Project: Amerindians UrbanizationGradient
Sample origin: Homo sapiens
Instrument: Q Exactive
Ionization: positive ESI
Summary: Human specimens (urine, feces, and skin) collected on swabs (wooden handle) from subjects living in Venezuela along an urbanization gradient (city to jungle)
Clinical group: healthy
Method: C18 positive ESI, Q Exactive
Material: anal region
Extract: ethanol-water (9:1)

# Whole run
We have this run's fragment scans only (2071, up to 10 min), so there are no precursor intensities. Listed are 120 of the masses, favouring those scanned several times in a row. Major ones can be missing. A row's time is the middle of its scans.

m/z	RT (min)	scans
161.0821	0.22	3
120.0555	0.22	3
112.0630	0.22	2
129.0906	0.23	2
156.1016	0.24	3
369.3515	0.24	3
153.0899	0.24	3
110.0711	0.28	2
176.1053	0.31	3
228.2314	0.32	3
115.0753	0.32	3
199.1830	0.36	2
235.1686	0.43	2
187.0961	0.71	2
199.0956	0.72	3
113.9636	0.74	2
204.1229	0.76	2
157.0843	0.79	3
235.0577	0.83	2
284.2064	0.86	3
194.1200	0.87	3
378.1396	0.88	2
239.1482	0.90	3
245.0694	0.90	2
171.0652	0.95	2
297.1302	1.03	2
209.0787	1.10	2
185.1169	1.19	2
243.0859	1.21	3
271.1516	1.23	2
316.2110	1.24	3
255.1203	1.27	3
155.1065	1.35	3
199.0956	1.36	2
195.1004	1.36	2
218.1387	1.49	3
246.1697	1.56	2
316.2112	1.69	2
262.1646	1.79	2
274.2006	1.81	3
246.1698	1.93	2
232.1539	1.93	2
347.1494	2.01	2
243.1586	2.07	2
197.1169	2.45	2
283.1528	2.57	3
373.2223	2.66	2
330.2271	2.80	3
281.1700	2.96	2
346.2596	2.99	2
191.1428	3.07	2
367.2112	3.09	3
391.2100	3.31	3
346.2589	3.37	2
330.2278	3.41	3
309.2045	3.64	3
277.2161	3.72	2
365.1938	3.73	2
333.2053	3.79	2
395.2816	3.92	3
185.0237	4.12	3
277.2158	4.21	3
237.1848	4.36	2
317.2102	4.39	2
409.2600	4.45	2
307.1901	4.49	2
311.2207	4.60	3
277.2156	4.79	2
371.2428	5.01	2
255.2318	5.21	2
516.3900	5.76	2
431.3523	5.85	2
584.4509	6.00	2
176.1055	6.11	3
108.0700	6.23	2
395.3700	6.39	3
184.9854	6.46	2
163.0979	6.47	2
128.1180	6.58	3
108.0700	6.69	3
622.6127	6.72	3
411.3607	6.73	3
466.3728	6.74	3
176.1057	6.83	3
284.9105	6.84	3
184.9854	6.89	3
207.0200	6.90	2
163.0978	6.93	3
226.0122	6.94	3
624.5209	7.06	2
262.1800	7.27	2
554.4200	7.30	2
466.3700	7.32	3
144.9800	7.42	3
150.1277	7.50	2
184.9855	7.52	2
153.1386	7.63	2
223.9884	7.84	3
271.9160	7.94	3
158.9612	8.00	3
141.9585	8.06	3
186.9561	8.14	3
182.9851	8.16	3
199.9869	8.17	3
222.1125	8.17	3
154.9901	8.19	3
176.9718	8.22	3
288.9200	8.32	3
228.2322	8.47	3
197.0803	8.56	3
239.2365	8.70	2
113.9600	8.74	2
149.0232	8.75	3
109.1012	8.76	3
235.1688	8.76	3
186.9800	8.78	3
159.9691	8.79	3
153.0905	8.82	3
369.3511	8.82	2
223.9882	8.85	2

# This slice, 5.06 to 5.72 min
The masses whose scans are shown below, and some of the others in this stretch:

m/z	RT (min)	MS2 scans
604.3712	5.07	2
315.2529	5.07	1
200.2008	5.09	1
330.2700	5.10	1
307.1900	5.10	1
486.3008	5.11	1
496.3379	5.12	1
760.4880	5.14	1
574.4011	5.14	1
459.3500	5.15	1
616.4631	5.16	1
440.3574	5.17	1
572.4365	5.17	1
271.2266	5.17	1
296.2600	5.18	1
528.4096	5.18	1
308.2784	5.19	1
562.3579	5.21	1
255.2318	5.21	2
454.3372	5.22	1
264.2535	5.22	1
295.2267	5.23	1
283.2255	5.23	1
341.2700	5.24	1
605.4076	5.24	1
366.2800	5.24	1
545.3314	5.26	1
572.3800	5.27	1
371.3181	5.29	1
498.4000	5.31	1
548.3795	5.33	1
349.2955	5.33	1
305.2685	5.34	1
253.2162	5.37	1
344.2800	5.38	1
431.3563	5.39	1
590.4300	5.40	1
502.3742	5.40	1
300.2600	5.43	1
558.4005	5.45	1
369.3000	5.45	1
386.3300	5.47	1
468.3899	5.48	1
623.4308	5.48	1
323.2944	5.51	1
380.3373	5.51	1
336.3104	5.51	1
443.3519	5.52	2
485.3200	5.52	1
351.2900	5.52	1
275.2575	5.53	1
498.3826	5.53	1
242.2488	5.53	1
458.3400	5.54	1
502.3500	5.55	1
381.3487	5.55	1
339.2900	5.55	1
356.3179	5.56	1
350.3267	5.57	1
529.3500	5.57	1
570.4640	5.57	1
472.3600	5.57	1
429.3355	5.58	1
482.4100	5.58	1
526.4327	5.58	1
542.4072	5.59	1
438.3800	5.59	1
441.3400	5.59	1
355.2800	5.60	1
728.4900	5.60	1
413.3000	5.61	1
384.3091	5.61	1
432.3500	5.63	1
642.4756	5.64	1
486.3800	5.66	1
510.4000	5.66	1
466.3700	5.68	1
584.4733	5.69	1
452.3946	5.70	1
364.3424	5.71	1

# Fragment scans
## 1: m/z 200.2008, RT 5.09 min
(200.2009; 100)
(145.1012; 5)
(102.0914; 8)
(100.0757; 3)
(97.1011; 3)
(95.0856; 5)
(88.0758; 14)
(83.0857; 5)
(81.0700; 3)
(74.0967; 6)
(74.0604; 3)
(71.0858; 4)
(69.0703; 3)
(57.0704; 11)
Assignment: Ion C12H26NO+, likely [M+H]+ of C12H25NO; structure open. (p = 0.91). Likely class: Fatty Acyls.
Assigned peaks:
  57.0704 C4H9+ loss of C8H17NO
  69.0703 C5H9+ loss of C7H17NO
  71.0858 C5H11+ loss of C7H15NO
  74.0604 C3H8NO+ loss of C9H18
  74.0967 C4H12N+ loss of C8H14O
  81.0700 C6H9+
  83.0857 C6H11+ loss of C6H15NO
  88.0758 C4H10NO+ loss of C8H16
  95.0856 C7H11+
  97.1011 C7H13+ loss of C5H13NO
  100.0757 C5H10NO+ loss of C7H16
  102.0914 C5H12NO+ loss of C7H14
  200.2009 C12H26NO+ precursor
Chance of each structure for C12H25NO [M+H]+:
  Dodecanamide, CCCCCCCCCCCC(N)=O (38%)
  N,N-Dimethyldecanamide, CCCCCCCCCC(=O)N(C)C (6%)
  none of these (56%)

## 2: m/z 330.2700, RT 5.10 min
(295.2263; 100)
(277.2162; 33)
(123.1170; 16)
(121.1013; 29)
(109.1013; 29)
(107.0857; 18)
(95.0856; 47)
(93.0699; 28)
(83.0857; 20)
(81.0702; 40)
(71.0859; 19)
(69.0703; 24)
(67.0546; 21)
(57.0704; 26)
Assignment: By mass alone: 123.1170 C9H15+, 109.1013 C8H13+, 107.0857 C8H11+, 95.0856 C7H11+, 93.0699 C7H9+, 83.0857 C6H11+, 81.0702 C6H9+, 71.0859 C5H11+, 69.0703 C5H9+, 67.0546 C5H7+, 57.0704 C4H9+.

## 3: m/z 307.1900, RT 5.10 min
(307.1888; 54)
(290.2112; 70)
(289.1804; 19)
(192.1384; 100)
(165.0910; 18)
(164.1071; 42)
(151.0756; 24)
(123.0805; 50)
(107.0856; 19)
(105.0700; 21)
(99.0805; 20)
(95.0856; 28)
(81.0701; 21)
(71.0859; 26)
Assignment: Composition C18H27O4+; not identified further. A better scan would help confirm this. (p = 0.97).
Assigned peaks:
  71.0859 C5H11+
  81.0701 C6H9+
  95.0856 C7H11+
  99.0805 C6H11O+
  105.0700 C8H9+
  107.0856 C8H11+
  151.0756 C9H11O2+ loss of C9H16O2
  165.0910 C10H13O2+ loss of C8H14O2
  289.1804 C18H25O3+ loss of H2O
  307.1888 C18H27O4+ precursor

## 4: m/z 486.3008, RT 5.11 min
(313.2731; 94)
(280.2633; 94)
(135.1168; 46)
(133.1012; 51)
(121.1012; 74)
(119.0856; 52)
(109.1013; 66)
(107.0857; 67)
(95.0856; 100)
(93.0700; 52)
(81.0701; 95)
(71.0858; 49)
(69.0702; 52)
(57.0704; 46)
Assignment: Candidate ion formulas, none certain: C32H40NO3+, score 0.56. If right, neutral C32H39NO3, [M+H]+. If C32H40NO3+: fragment formulas: 135.1168 C10H15+, 119.0856 C9H11+, 109.1013 C8H13+, 107.0857 C8H11+, 95.0856 C7H11+, 93.0700 C7H9+, 81.0701 C6H9+, 71.0858 C5H11+, 69.0702 C5H9+, 57.0704 C4H9+.

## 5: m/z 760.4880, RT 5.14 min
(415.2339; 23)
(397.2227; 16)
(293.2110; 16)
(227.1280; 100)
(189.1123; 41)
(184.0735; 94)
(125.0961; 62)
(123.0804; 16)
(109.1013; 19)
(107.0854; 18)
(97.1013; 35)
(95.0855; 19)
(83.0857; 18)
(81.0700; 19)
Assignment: Level 4: C43H71NO8P+.
Assigned peaks:
  81.0700 C6H9+
  83.0857 C6H11+
  95.0855 C7H11+
  97.1013 C7H13+
  107.0854 C8H11+
  109.1013 C8H13+
  184.0735 C5H15NO4P+
  189.1123 C9H17O4+
  227.1280 C12H19O4+
  293.2110 C18H29O3+

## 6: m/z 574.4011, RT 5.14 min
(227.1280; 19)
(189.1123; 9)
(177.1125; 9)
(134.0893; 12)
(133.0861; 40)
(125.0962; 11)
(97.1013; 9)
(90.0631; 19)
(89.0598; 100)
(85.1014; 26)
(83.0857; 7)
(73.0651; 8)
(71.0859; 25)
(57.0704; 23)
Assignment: By mass alone: 97.1013 C7H13+, 89.0598 C4H9O2+, 85.1014 C6H13+, 83.0857 C6H11+, 73.0651 C4H9O+, 71.0859 C5H11+, 57.0704 C4H9+.

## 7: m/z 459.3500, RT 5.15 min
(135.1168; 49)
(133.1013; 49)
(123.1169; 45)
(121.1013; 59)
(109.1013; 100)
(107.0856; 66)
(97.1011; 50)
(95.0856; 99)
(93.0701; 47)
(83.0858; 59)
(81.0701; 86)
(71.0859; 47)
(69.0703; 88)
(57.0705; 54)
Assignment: Candidate ion formulas, none certain: C26H51O4S+, score 0.65. If right, neutral C26H50O4S, [M+H]+. If C26H51O4S+: peaks explained: 135.1168 C10H15+, 123.1169 C9H15+, 109.1013 C8H13+, 107.0856 C8H11+, 97.1011 C7H13+, 95.0856 C7H11+, 93.0701 C7H9+, 83.0858 C6H11+, 81.0701 C6H9+, 71.0859 C5H11+, 69.0703 C5H9+, 57.0705 C4H9+.

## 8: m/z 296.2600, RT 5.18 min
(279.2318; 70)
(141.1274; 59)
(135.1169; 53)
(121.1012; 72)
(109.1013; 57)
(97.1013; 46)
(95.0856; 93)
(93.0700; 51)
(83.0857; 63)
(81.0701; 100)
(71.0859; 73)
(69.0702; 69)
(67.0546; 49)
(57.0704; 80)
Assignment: Composition C18H34NO2+; not identified further. (p = 1.00).
Assigned peaks:
  57.0704 C4H9+
  67.0546 C5H7+
  69.0702 C5H9+
  71.0859 C5H11+
  81.0701 C6H9+
  83.0857 C6H11+
  93.0700 C7H9+
  95.0856 C7H11+
  97.1013 C7H13+ loss of C11H21NO2
  109.1013 C8H13+ loss of C10H21NO2
  135.1169 C10H15+ loss of C8H19NO2
  141.1274 C9H17O+ loss of C9H17NO
  279.2318 C18H31O2+ loss of NH3

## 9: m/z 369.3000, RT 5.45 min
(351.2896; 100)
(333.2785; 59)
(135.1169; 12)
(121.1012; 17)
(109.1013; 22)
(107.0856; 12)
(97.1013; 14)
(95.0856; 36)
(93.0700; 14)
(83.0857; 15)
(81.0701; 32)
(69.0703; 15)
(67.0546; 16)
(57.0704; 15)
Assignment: Composition C22H41O4+; not identified further. (p = 0.99).
Assigned peaks:
  57.0704 C4H9+
  67.0546 C5H7+
  69.0703 C5H9+
  81.0701 C6H9+
  83.0857 C6H11+
  93.0700 C7H9+
  95.0856 C7H11+
  97.1013 C7H13+
  107.0856 C8H11+
  109.1013 C8H13+
  135.1169 C10H15+
  333.2785 C22H37O2+ loss of 2 H2O
  351.2896 C22H39O3+ loss of H2O

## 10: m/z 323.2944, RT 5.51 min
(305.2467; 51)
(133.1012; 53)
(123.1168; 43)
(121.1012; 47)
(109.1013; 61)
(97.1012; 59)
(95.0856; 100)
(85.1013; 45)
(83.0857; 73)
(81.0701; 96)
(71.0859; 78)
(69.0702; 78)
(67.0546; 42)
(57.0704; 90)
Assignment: Composition C21H39O2+; not identified further. (p = 1.00).
Assigned peaks:
  57.0704 C4H9+
  67.0546 C5H7+
  69.0702 C5H9+
  71.0859 C5H11+
  81.0701 C6H9+
  83.0857 C6H11+
  85.1013 C6H13+
  95.0856 C7H11+
  97.1012 C7H13+
  109.1013 C8H13+
  123.1168 C9H15+

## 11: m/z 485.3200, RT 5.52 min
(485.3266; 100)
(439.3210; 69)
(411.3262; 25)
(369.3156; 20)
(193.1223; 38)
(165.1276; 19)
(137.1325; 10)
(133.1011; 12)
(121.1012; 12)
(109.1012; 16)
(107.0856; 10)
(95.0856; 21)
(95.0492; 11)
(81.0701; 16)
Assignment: By mass alone: 165.1276 C11H17O+, 137.1325 C10H17+, 109.1012 C8H13+, 107.0856 C8H11+, 95.0856 C7H11+, 95.0492 C6H7O+, 81.0701 C6H9+.

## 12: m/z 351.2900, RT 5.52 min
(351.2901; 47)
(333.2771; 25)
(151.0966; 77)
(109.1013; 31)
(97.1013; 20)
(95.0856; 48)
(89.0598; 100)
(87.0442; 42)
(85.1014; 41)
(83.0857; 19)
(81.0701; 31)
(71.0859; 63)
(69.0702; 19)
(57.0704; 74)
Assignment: Ion formula probably C22H39O3+. A better scan would help confirm this. (p = 0.77).
Assigned peaks:
  57.0704 C4H9+
  69.0702 C5H9+
  71.0859 C5H11+
  81.0701 C6H9+
  83.0857 C6H11+
  85.1014 C6H13+
  87.0442 C4H7O2+
  95.0856 C7H11+
  97.1013 C7H13+
  109.1013 C8H13+
  333.2771 C22H37O2+ loss of H2O
  351.2901 C22H39O3+ precursor

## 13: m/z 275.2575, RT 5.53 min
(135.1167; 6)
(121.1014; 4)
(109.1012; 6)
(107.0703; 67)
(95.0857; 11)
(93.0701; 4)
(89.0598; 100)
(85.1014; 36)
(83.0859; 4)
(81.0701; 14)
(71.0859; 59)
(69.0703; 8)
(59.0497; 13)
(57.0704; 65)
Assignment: [M+H]+ of C16H34O3; probably 2-(2-dodecoxyethoxy)ethanol, CCCCCCCCCCCCOCCOCCO or a near isomer. (p = 0.75). Likely class: Organooxygen compounds.
Assigned peaks:
  57.0704 C4H9+
  59.0497 C3H7O+
  69.0703 C5H9+
  71.0859 C5H11+
  81.0701 C6H9+
  83.0859 C6H11+
  85.1014 C6H13+ loss of C10H22O3
  93.0701 C7H9+
  95.0857 C7H11+
  107.0703 C4H11O3+ loss of C12H24
  109.1012 C8H13+
  135.1167 C10H15+

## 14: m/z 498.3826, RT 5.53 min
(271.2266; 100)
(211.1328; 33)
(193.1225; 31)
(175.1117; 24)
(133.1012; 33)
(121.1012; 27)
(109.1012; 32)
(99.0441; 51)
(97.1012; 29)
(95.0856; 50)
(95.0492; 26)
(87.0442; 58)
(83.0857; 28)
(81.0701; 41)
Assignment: By mass alone: 109.1012 C8H13+, 97.1012 C7H13+, 95.0856 C7H11+, 95.0492 C6H7O+, 87.0442 C4H7O2+, 83.0857 C6H11+, 81.0701 C6H9+.

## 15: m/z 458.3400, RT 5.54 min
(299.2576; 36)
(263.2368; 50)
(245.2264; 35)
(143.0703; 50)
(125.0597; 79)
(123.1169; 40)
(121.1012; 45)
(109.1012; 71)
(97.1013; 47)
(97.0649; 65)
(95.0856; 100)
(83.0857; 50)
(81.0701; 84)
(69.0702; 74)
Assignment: Candidate ion formulas, none certain: C25H49NO4P+, score 0.56. If right, neutral C25H48NO4P, [M+H]+. If C25H49NO4P+: assigned ions: 263.2368 C18H31O+, 245.2264 C18H29+, 123.1169 C9H15+, 109.1012 C8H13+, 97.1013 C7H13+, 97.0649 C6H9O+, 95.0856 C7H11+, 83.0857 C6H11+, 81.0701 C6H9+, 69.0702 C5H9+.

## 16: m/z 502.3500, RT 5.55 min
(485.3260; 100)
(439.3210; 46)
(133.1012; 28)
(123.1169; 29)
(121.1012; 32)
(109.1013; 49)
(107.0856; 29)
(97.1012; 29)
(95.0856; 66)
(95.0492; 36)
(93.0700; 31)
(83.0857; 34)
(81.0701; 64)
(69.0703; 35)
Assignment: Ion formula probably C30H48NO5+. Another ion of the same compound would help confirm this. (p = 0.67).
Assigned peaks:
  69.0703 C5H9+
  81.0701 C6H9+
  83.0857 C6H11+
  93.0700 C7H9+
  95.0492 C6H7O+
  95.0856 C7H11+
  97.1012 C7H13+
  107.0856 C8H11+
  109.1013 C8H13+
  123.1169 C9H15+
  439.3210 C29H43O3+ loss of CH5NO2
  485.3260 C30H45O5+ loss of NH3

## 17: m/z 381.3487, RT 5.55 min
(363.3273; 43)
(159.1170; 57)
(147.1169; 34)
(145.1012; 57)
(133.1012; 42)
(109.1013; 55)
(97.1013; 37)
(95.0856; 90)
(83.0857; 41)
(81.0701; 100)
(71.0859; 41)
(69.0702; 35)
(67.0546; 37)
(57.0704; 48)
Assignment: Candidate ion formulas, none certain: C23H45N2O2+, score 0.20. By mass alone: 159.1170 C12H15+, 147.1169 C11H15+, 145.1012 C11H13+, 109.1013 C8H13+, 97.1013 C7H13+, 95.0856 C7H11+, 83.0857 C6H11+, 81.0701 C6H9+, 71.0859 C5H11+, 69.0702 C5H9+, 67.0546 C5H7+, 57.0704 C4H9+.

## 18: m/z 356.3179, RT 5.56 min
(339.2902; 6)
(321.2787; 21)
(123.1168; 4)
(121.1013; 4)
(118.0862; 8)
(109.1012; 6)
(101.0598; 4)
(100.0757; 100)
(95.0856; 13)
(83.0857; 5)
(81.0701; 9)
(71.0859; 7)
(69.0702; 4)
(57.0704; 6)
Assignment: By mass alone: 118.0862 C5H12NO2+, 109.1012 C8H13+, 95.0856 C7H11+, 83.0857 C6H11+, 81.0701 C6H9+, 71.0859 C5H11+, 57.0704 C4H9+.

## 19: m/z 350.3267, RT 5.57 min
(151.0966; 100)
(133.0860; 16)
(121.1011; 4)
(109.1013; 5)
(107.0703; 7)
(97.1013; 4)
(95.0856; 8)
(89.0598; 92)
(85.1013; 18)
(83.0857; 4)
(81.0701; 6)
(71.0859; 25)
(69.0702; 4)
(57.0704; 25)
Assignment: [M+NH4]+ of C19H40O4; a weak lead is 2-[2-(2-tridecoxyethoxy)ethoxy]ethanol, CCCCCCCCCCCCCOCCOCCOCCO or something close to it. (p = 0.56). Likely class: Organooxygen compounds.
Assigned peaks:
  57.0704 C4H9+
  69.0702 C5H9+
  71.0859 C5H11+
  81.0701 C6H9+
  83.0857 C6H11+
  85.1013 C6H13+
  95.0856 C7H11+
  97.1013 C7H13+
  107.0703 C4H11O3+
  109.1013 C8H13+
  151.0966 C6H15O4+ loss of C13H29N

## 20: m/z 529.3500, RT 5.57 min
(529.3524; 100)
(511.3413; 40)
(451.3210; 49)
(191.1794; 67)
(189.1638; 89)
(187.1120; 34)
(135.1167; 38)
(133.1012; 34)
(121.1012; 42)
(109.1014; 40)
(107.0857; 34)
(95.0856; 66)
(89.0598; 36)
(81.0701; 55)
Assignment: Ion C30H50NaO6+, likely [M+Na]+ of C30H50O6; structure open. (p = 0.77).
Assigned peaks:
  81.0701 C6H9+
  95.0856 C7H11+
  107.0857 C8H11+
  109.1014 C8H13+
  135.1167 C10H15+
  187.1120 C13H15O+
  189.1638 C14H21+
  191.1794 C14H23+
  511.3413 C30H48NaO5+ loss of H2O
  529.3524 C30H50NaO6+ precursor

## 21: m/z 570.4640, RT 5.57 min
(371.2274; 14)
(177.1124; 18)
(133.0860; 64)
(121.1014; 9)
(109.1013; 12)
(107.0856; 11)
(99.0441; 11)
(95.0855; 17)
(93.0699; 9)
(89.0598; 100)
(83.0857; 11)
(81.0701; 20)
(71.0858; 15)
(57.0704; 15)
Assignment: By mass alone: 109.1013 C8H13+, 107.0856 C8H11+, 99.0441 C5H7O2+, 95.0855 C7H11+, 93.0699 C7H9+, 89.0598 C4H9O2+, 83.0857 C6H11+, 81.0701 C6H9+, 71.0858 C5H11+, 57.0704 C4H9+.

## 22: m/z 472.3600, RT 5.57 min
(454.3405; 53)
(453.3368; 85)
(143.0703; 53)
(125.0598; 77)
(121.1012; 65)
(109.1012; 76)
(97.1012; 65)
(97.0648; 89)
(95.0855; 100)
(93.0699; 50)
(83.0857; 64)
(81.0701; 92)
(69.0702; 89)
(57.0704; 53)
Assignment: By mass alone: 109.1012 C8H13+, 97.1012 C7H13+, 95.0855 C7H11+, 93.0699 C7H9+, 83.0857 C6H11+, 81.0701 C6H9+, 69.0702 C5H9+, 57.0704 C4H9+.

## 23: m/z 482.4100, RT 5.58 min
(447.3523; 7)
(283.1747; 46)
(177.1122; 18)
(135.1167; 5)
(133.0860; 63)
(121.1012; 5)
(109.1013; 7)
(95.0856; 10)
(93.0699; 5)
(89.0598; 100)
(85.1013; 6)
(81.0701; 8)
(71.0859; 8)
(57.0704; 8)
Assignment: By mass alone: 109.1013 C8H13+, 95.0856 C7H11+, 93.0699 C7H9+, 89.0598 C4H9O2+, 85.1013 C6H13+, 81.0701 C6H9+, 71.0859 C5H11+, 57.0704 C4H9+.

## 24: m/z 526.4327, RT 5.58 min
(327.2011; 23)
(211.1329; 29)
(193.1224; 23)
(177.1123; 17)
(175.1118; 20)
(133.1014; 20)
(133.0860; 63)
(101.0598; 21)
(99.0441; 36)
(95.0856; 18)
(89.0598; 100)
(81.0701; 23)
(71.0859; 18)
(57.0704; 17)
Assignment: Ion C27H60NO8+, likely [M+NH4]+ of C27H56O8; structure open. A better scan would help confirm this. (p = 0.83).
Assigned peaks:
  57.0704 C4H9+
  71.0859 C5H11+
  81.0701 C6H9+
  95.0856 C7H11+
  99.0441 C5H7O2+
  101.0598 C5H9O2+
  175.1118 C12H15O+
  193.1224 C12H17O2+
  211.1329 C12H19O3+
  327.2011 C14H31O8+ loss of C13H29N
Chance of each structure for C27H56O8 [M+NH4]+:
  CCCCCCCCCCCCCOCCOCCOCCOCCOCCOCCOCCO (15%)
  CCCCCCCCCCCC(C)OCCOCCOCCOCCOCCOCCOCCO (in silico) (8%)
  none of these (77%)

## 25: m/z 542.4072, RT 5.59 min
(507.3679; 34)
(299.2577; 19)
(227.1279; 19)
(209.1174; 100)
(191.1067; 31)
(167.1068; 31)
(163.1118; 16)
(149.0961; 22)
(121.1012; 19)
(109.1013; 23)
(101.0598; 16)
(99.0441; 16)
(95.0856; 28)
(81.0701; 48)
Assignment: Ion formula probably C30H56NO7+. A better scan would help confirm this. (p = 0.74).
Assigned peaks:
  81.0701 C6H9+
  95.0856 C7H11+
  99.0441 C5H7O2+
  101.0598 C5H9O2+
  109.1013 C8H13+
  149.0961 C10H13O+
  163.1118 C11H15O+
  167.1068 C10H15O2+
  191.1067 C12H15O2+
  209.1174 C12H17O3+
  227.1279 C12H19O4+
  299.2577 C18H35O3+
  507.3679 C30H51O6+ loss of H2O + NH3
Chance of each structure for C30H52O7 [M+NH4]+:
  Cubensic acid, CCC(C)CC(C=C(C)C(O)C(C)C=CC(O)C(C)C=CC(O)C(C)C=C(C)C(O)C(C)C(=O)O)CO (8%)
  C=CC(C=C(O)C(O)C(C)C=CC(O)C(C)CCC(O)C(C)C=C(C)C(O)C(C)C(=O)O)CC(C)CC (8%)
  none of these (84%)

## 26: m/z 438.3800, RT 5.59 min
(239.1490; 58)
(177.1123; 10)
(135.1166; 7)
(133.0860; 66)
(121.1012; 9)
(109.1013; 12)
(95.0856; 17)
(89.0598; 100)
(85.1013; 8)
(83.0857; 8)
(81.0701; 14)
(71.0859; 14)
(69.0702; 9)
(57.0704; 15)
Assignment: Ion C23H52NO6+, likely [M+NH4]+ of C23H48O6; structure open. A better scan would help confirm this. (p = 0.71).
Assigned peaks:
  57.0704 C4H9+
  69.0702 C5H9+
  71.0859 C5H11+
  81.0701 C6H9+
  83.0857 C6H11+
  85.1013 C6H13+
  95.0856 C7H11+
  109.1013 C8H13+
  135.1166 C10H15+
  239.1490 C10H23O6+ loss of C13H29N
Chance of each structure for C23H48O6 [M+NH4]+:
  2-[2-[2-[2-(2-tridecoxyethoxy)ethoxy]ethoxy]ethoxy]ethanol, CCCCCCCCCCCCCOCCOCCOCCOCCOCCO (20%)
  none of these (80%)

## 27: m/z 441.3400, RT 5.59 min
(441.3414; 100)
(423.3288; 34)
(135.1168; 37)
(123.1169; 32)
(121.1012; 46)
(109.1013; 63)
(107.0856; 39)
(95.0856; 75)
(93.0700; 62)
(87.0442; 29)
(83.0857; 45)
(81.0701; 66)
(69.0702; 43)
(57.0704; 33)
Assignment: Mass differences fit H2O to 423.3288. By mass alone: 135.1168 C10H15+, 123.1169 C9H15+, 109.1013 C8H13+, 107.0856 C8H11+, 95.0856 C7H11+, 93.0700 C7H9+, 87.0442 C4H7O2+, 83.0857 C6H11+, 81.0701 C6H9+, 69.0702 C5H9+, 57.0704 C4H9+.

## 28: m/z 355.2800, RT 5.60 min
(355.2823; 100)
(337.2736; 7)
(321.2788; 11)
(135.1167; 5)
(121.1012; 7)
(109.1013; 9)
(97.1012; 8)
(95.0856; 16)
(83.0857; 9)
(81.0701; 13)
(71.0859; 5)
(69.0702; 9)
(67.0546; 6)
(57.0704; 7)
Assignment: By mass alone: 135.1167 C10H15+, 109.1013 C8H13+, 97.1012 C7H13+, 95.0856 C7H11+, 83.0857 C6H11+, 81.0701 C6H9+, 71.0859 C5H11+, 69.0702 C5H9+, 67.0546 C5H7+, 57.0704 C4H9+.

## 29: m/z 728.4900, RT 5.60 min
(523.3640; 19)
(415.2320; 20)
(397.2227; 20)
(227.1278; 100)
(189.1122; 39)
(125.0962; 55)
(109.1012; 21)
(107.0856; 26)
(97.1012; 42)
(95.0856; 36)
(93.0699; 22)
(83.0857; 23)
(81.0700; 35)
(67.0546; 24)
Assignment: Ion formula probably C39H70NO11+.
Assigned peaks:
  67.0546 C5H7+
  81.0700 C6H9+
  83.0857 C6H11+
  93.0699 C7H9+
  95.0856 C7H11+
  97.1012 C7H13+
  107.0856 C8H11+
  109.1012 C8H13+
  189.1122 C9H17O4+
  227.1278 C12H19O4+
  397.2227 C21H33O7+
  415.2320 C21H35O8+
  523.3640 C30H51O7+

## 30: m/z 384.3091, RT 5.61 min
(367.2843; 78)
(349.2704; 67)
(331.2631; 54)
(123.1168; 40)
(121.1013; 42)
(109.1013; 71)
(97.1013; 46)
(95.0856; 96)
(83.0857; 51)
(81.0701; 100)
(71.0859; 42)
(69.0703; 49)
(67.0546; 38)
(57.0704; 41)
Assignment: Ion C22H42NO4+, likely [M+NH4]+ of C22H38O4; structure open. (p = 0.96).
Assigned peaks:
  57.0704 C4H9+
  67.0546 C5H7+
  69.0703 C5H9+
  71.0859 C5H11+
  81.0701 C6H9+
  83.0857 C6H11+
  95.0856 C7H11+
  97.1013 C7H13+
  109.1013 C8H13+
  123.1168 C9H15+
  331.2631 C22H35O2+ loss of 2 H2O + NH3
  367.2843 C22H39O4+ loss of NH3

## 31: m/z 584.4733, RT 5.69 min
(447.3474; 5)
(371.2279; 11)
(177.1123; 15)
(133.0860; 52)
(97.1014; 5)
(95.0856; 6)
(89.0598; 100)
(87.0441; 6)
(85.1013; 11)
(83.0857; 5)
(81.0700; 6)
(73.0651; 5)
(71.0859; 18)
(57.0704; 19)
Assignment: Ion C30H66NO9+, likely [M+NH4]+ of C30H62O9; structure open. (p = 0.94). Likely class: Organooxygen compounds.
Assigned peaks:
  57.0704 C4H9+
  71.0859 C5H11+
  73.0651 C4H9O+
  81.0700 C6H9+
  83.0857 C6H11+
  85.1013 C6H13+
  87.0441 C4H7O2+
  89.0598 C4H9O2+
  95.0856 C7H11+
  97.1014 C7H13+
  177.1123 C8H17O4+
  371.2279 C16H35O9+
Chance of each structure for C30H62O9 [M+NH4]+:
  CCCCCCCCCCCCCCOCCOCCOCCOCCOCCOCCOCCOCCO (50%)
  none of these (50%)

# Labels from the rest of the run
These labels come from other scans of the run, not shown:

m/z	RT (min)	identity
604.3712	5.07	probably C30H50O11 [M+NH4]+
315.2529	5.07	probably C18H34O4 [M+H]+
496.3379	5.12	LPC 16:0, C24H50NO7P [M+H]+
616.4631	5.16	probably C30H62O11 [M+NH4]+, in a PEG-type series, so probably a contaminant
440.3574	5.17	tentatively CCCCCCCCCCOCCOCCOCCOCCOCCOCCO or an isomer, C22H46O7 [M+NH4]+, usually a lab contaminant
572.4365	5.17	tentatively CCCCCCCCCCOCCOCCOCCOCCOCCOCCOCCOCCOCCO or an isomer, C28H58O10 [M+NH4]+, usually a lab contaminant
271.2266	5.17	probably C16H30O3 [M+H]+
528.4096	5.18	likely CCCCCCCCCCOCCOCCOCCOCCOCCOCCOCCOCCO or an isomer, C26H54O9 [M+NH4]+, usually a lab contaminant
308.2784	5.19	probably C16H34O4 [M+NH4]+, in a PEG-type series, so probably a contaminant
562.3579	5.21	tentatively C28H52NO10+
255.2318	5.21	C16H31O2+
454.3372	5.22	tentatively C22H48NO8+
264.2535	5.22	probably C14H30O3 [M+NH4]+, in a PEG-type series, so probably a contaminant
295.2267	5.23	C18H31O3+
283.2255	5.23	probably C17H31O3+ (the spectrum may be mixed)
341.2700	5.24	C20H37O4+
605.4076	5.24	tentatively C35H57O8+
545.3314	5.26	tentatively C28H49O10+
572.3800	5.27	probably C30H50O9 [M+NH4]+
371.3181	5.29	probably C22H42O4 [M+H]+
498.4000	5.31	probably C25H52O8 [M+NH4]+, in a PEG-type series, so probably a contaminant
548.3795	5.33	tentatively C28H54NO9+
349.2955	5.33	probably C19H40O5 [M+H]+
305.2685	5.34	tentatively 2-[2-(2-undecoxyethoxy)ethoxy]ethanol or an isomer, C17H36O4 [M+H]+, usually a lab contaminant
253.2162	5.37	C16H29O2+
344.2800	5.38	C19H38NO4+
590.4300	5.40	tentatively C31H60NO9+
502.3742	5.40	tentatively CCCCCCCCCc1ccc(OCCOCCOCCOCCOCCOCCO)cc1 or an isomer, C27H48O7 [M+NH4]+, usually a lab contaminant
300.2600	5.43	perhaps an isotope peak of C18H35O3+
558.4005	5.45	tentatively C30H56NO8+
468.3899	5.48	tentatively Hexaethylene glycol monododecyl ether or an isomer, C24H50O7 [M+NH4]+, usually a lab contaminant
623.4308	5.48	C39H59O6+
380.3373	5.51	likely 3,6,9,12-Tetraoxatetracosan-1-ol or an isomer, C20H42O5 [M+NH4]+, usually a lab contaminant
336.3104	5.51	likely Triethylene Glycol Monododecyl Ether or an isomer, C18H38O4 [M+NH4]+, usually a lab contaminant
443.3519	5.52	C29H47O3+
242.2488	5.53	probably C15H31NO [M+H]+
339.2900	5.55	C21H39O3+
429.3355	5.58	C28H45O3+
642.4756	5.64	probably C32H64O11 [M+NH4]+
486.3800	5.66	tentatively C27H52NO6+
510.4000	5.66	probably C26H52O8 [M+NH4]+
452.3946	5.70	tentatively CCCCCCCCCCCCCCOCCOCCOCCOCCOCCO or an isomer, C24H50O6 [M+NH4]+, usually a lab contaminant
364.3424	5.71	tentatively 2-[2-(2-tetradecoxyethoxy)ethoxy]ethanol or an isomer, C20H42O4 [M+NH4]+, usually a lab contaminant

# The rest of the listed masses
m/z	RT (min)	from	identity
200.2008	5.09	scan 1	probably C12H25NO [M+H]+
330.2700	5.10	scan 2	not assigned
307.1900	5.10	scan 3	probably C18H27O4+
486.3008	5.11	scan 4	not assigned
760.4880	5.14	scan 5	C43H71NO8P+
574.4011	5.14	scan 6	not assigned
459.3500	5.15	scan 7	not assigned
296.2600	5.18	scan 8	C18H34NO2+
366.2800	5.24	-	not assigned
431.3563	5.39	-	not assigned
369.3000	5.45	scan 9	C22H41O4+
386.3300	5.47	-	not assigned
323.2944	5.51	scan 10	C21H39O2+
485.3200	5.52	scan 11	not assigned
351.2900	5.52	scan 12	tentatively C22H39O3+
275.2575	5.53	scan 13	likely 2-(2-dodecoxyethoxy)ethanol or an isomer, C16H34O3 [M+H]+, usually a lab contaminant
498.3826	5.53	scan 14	not assigned
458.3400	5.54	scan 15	not assigned
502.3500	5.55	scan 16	tentatively C30H48NO5+
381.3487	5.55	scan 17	not assigned
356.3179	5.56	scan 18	not assigned
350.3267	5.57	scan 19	tentatively 2-[2-(2-tridecoxyethoxy)ethoxy]ethanol or an isomer, C19H40O4 [M+NH4]+, usually a lab contaminant
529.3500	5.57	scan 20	probably C30H50O6 [M+Na]+
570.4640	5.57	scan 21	not assigned
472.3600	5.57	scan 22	not assigned
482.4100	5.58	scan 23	not assigned
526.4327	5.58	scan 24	probably C27H56O8 [M+NH4]+
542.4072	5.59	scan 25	tentatively C30H56NO7+
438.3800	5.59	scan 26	probably C23H48O6 [M+NH4]+
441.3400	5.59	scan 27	not assigned
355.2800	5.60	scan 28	not assigned
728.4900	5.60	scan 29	tentatively C39H70NO11+
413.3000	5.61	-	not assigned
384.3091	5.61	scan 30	probably C22H38O4 [M+NH4]+
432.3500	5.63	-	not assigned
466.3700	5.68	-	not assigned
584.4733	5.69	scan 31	probably C30H62O9 [M+NH4]+